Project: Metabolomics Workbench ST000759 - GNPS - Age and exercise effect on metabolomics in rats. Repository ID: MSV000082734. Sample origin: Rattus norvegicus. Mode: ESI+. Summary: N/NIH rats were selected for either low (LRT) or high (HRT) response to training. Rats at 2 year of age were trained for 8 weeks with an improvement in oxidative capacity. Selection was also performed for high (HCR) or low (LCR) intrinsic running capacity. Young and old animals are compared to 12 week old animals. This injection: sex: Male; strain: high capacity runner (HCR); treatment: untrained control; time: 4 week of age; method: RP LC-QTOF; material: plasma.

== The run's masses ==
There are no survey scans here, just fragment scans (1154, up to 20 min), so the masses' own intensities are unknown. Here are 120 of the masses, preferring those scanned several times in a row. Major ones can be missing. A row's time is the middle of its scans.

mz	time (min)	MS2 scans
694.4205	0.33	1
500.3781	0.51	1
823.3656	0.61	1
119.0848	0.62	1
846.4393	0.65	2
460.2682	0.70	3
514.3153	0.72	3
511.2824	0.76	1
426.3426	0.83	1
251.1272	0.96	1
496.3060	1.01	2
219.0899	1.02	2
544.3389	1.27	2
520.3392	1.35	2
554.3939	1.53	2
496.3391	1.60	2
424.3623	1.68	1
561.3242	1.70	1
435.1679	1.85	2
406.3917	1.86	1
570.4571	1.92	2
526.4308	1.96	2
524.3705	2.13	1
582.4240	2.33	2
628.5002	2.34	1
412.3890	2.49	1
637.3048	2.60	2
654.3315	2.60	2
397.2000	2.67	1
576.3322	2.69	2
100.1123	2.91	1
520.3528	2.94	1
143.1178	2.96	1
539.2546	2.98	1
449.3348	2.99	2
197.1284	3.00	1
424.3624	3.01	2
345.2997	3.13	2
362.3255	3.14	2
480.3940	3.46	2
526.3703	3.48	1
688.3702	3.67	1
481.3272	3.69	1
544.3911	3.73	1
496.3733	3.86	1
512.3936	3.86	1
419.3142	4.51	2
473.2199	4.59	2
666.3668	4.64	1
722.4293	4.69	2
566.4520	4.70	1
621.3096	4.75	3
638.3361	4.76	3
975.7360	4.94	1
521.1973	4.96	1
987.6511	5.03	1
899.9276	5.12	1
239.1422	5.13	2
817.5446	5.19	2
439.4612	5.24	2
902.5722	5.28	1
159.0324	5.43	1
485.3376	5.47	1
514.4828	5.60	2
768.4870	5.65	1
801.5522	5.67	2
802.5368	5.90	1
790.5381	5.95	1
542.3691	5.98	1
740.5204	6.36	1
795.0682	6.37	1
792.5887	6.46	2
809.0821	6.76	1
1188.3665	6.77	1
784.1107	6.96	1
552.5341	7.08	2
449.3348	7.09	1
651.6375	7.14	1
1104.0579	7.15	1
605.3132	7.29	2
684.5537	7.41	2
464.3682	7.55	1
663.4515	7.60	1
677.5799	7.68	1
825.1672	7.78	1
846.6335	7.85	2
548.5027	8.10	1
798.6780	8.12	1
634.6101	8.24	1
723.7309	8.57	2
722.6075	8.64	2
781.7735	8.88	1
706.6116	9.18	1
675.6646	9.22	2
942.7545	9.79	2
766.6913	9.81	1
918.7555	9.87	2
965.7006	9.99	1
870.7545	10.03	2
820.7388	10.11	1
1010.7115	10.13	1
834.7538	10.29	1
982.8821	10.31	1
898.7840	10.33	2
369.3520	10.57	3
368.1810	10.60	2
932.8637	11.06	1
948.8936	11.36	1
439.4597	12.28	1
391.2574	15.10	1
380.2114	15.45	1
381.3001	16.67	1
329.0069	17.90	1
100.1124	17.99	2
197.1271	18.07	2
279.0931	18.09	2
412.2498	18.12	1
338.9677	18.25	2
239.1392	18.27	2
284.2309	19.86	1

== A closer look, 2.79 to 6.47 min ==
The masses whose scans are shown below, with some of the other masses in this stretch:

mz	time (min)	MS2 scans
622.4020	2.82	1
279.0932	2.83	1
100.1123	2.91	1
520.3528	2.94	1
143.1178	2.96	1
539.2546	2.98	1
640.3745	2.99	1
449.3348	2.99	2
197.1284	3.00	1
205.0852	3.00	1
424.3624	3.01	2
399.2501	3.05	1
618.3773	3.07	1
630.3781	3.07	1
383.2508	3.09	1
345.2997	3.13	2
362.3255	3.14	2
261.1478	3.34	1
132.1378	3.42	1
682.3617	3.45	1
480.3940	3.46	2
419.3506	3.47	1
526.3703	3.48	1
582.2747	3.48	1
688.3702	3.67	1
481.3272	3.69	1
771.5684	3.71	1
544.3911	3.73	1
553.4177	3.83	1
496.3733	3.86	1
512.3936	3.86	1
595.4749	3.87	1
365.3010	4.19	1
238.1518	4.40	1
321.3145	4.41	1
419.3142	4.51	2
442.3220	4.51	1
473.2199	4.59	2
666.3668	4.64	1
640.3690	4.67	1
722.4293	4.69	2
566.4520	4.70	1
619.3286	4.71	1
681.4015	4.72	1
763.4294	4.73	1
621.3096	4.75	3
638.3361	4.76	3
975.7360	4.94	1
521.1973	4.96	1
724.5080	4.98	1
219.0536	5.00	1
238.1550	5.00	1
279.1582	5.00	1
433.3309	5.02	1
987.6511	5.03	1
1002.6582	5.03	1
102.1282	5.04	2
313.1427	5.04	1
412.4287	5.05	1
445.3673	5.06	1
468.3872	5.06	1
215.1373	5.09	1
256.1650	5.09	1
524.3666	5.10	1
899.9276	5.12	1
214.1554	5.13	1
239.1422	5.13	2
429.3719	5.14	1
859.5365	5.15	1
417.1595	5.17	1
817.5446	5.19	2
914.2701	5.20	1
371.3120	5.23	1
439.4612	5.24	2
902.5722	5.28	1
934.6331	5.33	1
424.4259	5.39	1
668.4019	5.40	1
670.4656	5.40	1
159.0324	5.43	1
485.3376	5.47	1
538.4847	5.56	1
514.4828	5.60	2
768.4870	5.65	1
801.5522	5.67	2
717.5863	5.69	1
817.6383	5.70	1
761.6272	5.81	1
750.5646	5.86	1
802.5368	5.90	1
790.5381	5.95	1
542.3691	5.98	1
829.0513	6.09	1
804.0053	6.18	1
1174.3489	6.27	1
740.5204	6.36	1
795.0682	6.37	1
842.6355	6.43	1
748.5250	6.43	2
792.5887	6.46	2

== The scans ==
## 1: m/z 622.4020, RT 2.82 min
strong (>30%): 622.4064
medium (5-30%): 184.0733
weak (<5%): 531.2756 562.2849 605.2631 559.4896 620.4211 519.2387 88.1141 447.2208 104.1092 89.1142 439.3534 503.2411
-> Tentatively the lipid PC 23:1;O (C31H60NO9P, [M+H]+). This scan alone may not settle the call.
Annotated peaks:
622.4064: precursor
439.3534: C23H52O5P+
184.0733: C5H15NO4P+

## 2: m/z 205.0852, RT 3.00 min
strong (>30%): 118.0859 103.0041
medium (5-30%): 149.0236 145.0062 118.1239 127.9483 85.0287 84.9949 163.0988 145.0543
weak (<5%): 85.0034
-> Ion formula probably C12H13O3+. The call may need more than this one scan. Much of the strong signal is not assigned to this ion.

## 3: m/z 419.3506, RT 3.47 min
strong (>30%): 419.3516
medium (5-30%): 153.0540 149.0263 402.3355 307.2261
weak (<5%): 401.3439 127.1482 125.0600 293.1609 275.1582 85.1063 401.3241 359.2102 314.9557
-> Ion formula probably C27H47O3+.
Annotated peaks:
419.3516: precursor
401.3439: C27H45O2+
307.2261: C19H31O3+
153.0540: C8H9O3+
127.1482: C9H19+
125.0600: C7H9O2+

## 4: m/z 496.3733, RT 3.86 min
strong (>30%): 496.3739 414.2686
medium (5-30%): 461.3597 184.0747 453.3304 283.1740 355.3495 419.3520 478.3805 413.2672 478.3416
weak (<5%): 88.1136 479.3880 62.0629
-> Ion formula probably C25H55NO6P+.

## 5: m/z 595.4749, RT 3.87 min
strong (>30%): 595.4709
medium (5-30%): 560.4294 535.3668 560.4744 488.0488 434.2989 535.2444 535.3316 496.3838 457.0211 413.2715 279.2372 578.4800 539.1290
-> Unknown.

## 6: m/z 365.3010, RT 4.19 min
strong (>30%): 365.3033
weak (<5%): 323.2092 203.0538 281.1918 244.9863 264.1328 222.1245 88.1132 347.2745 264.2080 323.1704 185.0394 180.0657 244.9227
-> Small ions: 88.1132 C5H14N+.

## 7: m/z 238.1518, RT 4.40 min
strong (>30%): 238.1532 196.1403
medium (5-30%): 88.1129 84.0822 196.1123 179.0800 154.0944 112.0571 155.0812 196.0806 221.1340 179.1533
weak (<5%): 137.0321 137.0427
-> Losses from the precursor: C3H9N to 179.0800. Small ions: 88.1129 C5H14N+.

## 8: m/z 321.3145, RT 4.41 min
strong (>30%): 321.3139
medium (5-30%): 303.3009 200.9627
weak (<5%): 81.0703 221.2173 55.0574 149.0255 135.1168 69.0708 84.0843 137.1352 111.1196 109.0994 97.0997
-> Ion formula probably C22H41O+. Another ion of the same compound would help confirm this.

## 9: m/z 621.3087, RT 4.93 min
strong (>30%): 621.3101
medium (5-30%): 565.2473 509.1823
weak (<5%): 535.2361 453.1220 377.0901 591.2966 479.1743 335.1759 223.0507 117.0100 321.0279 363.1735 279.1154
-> Ion formula probably C33H51O7P2+.
Annotated peaks:
621.3101: precursor
591.2966: C32H49O6P2+
565.2473: C29H43O7P2+
535.2361: C28H41O6P2+
509.1823: C25H35O7P2+
479.1743: C24H33O6P2+
453.1220: C21H27O7P2+
377.0901: C15H23O7P2+
363.1735: C20H28O4P+
321.0279: C11H15O7P2+
Candidates for C33H50O7P2 [M+H]+, with the chance of each:
CC(C)(C)c1ccc(OP2OCC3(CO2)COP(=O)(Oc2ccc(C(C)(C)C)cc2C(C)(C)C)OC3)c(C(C)(C)C)c1, p=0.39
something else, p=0.61

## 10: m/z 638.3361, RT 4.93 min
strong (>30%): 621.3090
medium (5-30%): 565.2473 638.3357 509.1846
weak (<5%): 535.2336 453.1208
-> Ion formula probably C33H54NO7P2+.
Annotated peaks:
638.3357: precursor
621.3090: C33H51O7P2+
565.2473: C29H43O7P2+
509.1846: C25H35O7P2+
Candidates for C33H50O7P2 [M+NH4]+, with the chance of each:
CC(C)(C)c1ccc(OP2OCC3(CO2)COP(=O)(Oc2ccc(C(C)(C)C)cc2C(C)(C)C)OC3)c(C(C)(C)C)c1, p=0.39
something else, p=0.61

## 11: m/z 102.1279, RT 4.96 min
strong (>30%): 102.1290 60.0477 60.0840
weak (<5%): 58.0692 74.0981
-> Ion formula probably C6H16N+.

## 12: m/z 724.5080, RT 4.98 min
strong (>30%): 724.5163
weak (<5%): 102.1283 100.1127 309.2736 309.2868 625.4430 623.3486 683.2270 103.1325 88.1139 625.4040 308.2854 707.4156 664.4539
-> Small ions: 102.1283 C6H16N+, 100.1127 C6H14N+.

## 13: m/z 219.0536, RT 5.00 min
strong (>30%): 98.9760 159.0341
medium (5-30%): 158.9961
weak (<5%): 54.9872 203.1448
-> Likely metal adduct ion.

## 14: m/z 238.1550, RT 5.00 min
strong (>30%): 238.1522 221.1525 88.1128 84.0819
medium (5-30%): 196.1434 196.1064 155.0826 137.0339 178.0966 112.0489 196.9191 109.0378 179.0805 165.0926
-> Candidate ion formulas, none certain: C12H20N3O2+ 0.25. Small ions: 88.1128 C5H14N+, 84.0819 C5H10N+. Often a marker: 84.0819 (lysine or pipecolate immonium); isomers are possible.

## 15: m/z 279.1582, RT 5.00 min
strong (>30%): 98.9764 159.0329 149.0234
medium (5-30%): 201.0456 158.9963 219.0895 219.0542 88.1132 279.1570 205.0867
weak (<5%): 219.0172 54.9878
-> Ion formula probably C16H23O4+. May be an in-source fragment. Much of the strong signal is not assigned to this ion.

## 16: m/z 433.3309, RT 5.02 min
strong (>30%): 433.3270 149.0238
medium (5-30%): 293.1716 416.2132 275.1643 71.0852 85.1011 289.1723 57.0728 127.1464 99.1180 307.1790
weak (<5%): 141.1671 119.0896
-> Small ions: 99.1180 C7H15+, 85.1011 C6H13+, 71.0852 C5H11+.

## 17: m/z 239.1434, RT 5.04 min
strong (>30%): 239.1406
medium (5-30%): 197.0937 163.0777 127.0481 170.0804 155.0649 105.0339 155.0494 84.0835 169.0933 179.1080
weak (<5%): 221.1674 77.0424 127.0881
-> Unassigned.

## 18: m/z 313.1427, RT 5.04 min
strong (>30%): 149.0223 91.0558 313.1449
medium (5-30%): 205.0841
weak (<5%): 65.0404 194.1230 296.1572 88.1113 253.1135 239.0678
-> Likely Benzyl butyl phthalate, CCCCOC(=O)c1ccccc1C(=O)OCc1ccccc1 or a close isomer (C19H20O4, [M+H]+). Class: Benzene and substituted derivatives. This scan alone may not settle the call.
Annotated peaks:
313.1449: precursor
149.0223: C8H5O3+

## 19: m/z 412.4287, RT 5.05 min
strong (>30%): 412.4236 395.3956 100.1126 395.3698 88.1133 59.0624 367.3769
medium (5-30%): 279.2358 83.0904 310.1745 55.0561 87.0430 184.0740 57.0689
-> Small ions: 100.1126 C6H14N+, 88.1133 C5H14N+, 87.0430 C4H7O2+, 57.0689 C4H9+.

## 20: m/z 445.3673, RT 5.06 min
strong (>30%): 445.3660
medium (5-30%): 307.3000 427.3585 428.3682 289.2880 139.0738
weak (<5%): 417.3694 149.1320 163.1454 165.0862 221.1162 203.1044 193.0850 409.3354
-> Ion formula probably C29H49O3+.
Annotated peaks:
445.3660: precursor
428.3682: C29H48O2+•
427.3585: C29H47O2+
307.3000: C21H39O+
289.2880: C21H37+
221.1162: C13H17O3+
193.0850: C11H13O3+
149.1320: C11H17+
Candidates for C29H48O3 [M+H]+, with the chance of each:
Cc1c(C)c2c(c(C)c1O)CC(=O)C(C)(CCCC(C)CCCC(C)CCCC(C)C)O2, p=0.07
Cc1c(C)c2c(c(C=O)c1O)CCC(C)(CCCC(C)CCCC(C)CCCC(C)C)O2, p=0.06
Cc1c(C)c2c(c(C)c1O)C(=O)CC(C)(CCCC(C)CCCC(C)CCCC(C)C)O2, p=0.04
something else, p=0.83

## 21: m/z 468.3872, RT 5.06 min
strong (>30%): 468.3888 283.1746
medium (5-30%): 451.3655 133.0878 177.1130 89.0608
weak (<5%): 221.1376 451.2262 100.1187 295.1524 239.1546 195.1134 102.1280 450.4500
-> [M+NH4]+ of C24H50O7; a weak lead is Hexaethylene glycol monododecyl ether, CCCCCCCCCCCCOCCOCCOCCOCCOCCOCCO or something close to it. Class: Organooxygen compounds.
Annotated peaks:
468.3888: precursor
451.3655: C24H51O7+
283.1746: C12H27O7+
Candidates for C24H50O7 [M+NH4]+, with the chance of each:
Hexaethylene glycol monododecyl ether, CCCCCCCCCCCCOCCOCCOCCOCCOCCOCCO, p=0.27
CCCCCCCCCCC(C)OCCOCCOCCOCCOCCOCCO (in silico), p=0.04
CCCCCCCC(CCCC)OCCOCCOCCOCCOCCOCCO, p=0.03
something else, p=0.66

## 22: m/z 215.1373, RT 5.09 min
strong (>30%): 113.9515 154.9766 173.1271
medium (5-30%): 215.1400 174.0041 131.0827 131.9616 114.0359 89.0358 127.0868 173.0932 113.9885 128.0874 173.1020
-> Losses from the precursor: C2H2O to 173.1271. Small ions: 173.1020 C6H13N4O2+.

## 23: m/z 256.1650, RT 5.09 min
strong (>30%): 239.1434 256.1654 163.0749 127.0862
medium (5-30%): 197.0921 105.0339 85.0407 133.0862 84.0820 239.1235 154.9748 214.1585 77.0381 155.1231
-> Losses from the precursor: C3H9N to 197.0921. Small ions: 85.0407 C3H5N2O+, 84.0820 C5H10N+, 77.0381 C6H5+. Often a marker: 84.0820 (lysine or pipecolate immonium); isomers are possible.

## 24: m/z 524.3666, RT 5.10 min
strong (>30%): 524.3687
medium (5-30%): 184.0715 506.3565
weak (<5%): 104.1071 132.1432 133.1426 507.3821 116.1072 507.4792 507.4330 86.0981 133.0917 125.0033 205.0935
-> Losses from the precursor: H2O to 506.3565. Small ions: 104.1071 C5H14NO+. Often a marker: 104.1071 (choline); isomers are possible.

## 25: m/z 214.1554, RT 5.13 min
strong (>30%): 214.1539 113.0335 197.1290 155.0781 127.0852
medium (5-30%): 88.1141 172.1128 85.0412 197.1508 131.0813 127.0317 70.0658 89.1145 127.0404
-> Ion formula probably C10H20N3O2+. The call may need more than this one scan.
Annotated peaks:
214.1539: precursor
197.1290: C10H17N2O2+
131.0813: C5H11N2O2+
113.0335: C4H5N2O2+
70.0658: C4H8N+

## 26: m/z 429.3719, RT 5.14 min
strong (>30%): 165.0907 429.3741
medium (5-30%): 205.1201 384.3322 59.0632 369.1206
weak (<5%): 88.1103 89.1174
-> Ion C29H49O2+, likely [M+H]+ of C29H48O2; structure open. Class: Prenol lipids. This scan alone may not settle the call.
Annotated peaks:
429.3741: precursor
165.0907: C10H13O2+
Candidates for C29H48O2 [M+H]+, with the chance of each:
Cc1c(C)c2c(c(C)c1O)CCC(C)(C=CCC(C)CCCC(C)CCCC(C)C)O2, p=0.17
Cc1c(C)c2c(c(C)c1O)CCC(C)(CCCC(C)CCCC(C)CCC1CC1C)O2, p=0.05
C=C(C)C(CCC(C)CCCC(C)C)CCC1(C)CCc2c(C)c(O)c(C)c(C)c2O1, p=0.04
CCCCCCCCCCCCCC=CCC1(C)CCc2c(C)c(O)c(C)c(C)c2O1, p=0.03
something else, p=0.71

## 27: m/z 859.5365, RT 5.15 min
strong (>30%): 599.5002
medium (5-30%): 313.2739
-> Tentatively the lipid PI 36:4 (C45H79O13P, [M+H]+).
Annotated peaks:
599.5002: C39H67O4+
313.2739: C19H37O3+

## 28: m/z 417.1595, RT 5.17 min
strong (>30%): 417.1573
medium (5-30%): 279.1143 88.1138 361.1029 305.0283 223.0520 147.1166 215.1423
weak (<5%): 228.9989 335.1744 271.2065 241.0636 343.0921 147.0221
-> Composition C19H31O6P2+; not identified further. This scan alone may not settle the call.

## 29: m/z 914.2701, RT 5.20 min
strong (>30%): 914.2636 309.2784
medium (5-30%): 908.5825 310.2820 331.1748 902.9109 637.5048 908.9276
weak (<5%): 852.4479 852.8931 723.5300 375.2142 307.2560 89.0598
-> Small ions: 89.0598 C4H9O2+.

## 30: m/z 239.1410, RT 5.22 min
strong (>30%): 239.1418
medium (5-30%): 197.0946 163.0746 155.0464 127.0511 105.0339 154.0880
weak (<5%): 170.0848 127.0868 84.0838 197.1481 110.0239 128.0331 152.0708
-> Losses from the precursor: C3H6 to 197.0946. Small ions: 110.0239 C5H4NO2+.

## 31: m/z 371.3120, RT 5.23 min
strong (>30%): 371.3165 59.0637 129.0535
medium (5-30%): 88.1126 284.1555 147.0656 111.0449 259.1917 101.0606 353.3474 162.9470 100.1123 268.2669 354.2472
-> Ion formula probably C22H43O4+. This scan alone may not settle the call.

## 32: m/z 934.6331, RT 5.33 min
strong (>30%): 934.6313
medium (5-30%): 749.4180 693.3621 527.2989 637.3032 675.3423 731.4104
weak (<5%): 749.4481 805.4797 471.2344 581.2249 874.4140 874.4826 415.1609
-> Unknown.

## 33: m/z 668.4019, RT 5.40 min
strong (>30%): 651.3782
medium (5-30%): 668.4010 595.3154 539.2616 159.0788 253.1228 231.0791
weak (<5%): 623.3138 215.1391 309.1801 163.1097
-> Candidate ion formulas, none certain: C39H55N3NaO5+ 0.14. Losses from the precursor: NH3 to 651.3782.

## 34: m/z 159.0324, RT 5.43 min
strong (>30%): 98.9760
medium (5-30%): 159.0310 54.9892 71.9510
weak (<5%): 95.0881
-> Likely inorganic or metal-containing ion.

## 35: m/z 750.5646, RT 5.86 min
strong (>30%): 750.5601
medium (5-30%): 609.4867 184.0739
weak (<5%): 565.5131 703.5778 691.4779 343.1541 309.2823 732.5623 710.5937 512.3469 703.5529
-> Ion formula probably C40H81NO9P+.
Annotated peaks:
750.5601: precursor
609.4867: C33H70O7P+
184.0739: C5H15NO4P+

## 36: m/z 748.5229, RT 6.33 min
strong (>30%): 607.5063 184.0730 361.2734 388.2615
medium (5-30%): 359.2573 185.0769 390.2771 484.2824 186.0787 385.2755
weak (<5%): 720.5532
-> Composition C43H75NO7P+; not identified further. Class: Glycerophospholipids.
Annotated peaks:
484.2824: C25H43NO6P+
385.2755: C25H37O3+
361.2734: C23H37O3+
359.2573: C23H35O3+
184.0730: C5H15NO4P+

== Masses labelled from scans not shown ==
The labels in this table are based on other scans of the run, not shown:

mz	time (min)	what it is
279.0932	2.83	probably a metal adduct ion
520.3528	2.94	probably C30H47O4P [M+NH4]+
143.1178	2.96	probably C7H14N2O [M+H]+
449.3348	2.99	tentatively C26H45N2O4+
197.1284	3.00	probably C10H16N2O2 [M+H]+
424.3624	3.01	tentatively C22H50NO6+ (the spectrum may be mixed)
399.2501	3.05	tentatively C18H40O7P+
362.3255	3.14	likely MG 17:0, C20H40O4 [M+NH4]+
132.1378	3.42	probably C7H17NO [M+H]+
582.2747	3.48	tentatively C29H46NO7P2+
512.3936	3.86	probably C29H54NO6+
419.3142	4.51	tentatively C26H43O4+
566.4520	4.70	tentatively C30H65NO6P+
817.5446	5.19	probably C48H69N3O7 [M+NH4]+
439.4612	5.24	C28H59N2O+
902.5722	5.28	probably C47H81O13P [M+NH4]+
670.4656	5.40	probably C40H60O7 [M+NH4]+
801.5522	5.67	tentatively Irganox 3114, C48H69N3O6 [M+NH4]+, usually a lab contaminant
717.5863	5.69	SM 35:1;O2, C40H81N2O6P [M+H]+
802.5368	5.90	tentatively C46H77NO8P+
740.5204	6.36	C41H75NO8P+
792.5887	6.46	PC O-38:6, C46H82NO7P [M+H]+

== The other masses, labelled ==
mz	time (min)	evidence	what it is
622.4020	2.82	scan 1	tentatively PC 23:1;O, C31H60NO9P [M+H]+
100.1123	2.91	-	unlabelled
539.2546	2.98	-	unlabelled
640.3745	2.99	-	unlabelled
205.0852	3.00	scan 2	tentatively C12H13O3+ (the spectrum may be mixed)
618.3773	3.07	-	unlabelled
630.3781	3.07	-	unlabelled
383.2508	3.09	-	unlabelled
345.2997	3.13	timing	probably [M+H]+ of the molecule that gives 362.3255 (likely MG 17:0)
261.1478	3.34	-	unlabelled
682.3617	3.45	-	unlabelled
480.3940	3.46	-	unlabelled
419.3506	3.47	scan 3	tentatively C27H47O3+
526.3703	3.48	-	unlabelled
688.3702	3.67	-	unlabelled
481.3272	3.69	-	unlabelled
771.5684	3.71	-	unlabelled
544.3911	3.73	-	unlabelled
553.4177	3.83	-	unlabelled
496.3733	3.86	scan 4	tentatively C25H55NO6P+
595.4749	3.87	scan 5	unlabelled
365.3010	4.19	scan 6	unlabelled
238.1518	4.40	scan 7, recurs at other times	unlabelled (perhaps background, or a peak's tail)
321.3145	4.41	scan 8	tentatively C22H41O+
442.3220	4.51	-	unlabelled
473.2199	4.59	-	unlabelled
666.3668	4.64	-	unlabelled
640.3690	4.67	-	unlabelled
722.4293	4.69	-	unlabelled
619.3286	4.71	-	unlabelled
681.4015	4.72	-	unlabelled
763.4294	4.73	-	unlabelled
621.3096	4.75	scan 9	tentatively C33H51O7P2+
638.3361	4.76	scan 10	tentatively C33H54NO7P2+
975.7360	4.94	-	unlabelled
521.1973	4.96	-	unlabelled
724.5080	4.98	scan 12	unlabelled
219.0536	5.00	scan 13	probably a metal adduct ion
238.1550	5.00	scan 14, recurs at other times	unlabelled (perhaps background, or a peak's tail)
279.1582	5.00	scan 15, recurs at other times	tentatively C16H23O4+ (the spectrum may be mixed) (perhaps background, or a peak's tail)
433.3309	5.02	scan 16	unlabelled
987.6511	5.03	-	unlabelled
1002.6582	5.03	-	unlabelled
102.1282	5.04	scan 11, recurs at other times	tentatively C6H16N+ (perhaps background, or a peak's tail)
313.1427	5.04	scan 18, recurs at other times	likely Benzyl butyl phthalate or an isomer, C19H20O4 [M+H]+, usually a lab contaminant (perhaps background, or a peak's tail)
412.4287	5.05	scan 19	unlabelled
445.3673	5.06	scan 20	tentatively C29H49O3+
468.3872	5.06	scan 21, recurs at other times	tentatively Hexaethylene glycol monododecyl ether or an isomer, C24H50O7 [M+NH4]+, usually a lab contaminant (perhaps background, or a peak's tail)
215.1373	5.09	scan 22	unlabelled
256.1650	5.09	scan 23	unlabelled
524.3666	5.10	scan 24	unlabelled
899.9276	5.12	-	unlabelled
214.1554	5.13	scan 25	tentatively C10H20N3O2+
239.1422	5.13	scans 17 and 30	unlabelled
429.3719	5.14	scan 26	probably C29H48O2 [M+H]+
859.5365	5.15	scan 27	tentatively PI 36:4, C45H79O13P [M+H]+
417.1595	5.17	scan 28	probably C19H31O6P2+
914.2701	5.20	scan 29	unlabelled
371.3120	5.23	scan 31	tentatively C22H43O4+
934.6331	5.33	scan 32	unlabelled
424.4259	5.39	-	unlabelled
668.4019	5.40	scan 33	unlabelled
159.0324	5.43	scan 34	probably an inorganic or metal-containing ion
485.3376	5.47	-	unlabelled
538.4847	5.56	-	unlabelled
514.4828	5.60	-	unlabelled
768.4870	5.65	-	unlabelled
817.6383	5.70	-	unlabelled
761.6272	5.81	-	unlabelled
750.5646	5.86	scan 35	tentatively C40H81NO9P+
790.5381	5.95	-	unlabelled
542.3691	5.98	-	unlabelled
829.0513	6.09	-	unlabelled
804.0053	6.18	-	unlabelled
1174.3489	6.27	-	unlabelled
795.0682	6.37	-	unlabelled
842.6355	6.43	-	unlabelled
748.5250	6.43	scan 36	C43H75NO7P+

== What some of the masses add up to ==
- At 3.14 min, 2 masses probably come from one molecule, likely MG 17:0 (C20H40O4): 362.3255 [M+NH4]+ and 345.2997 [M+H]+.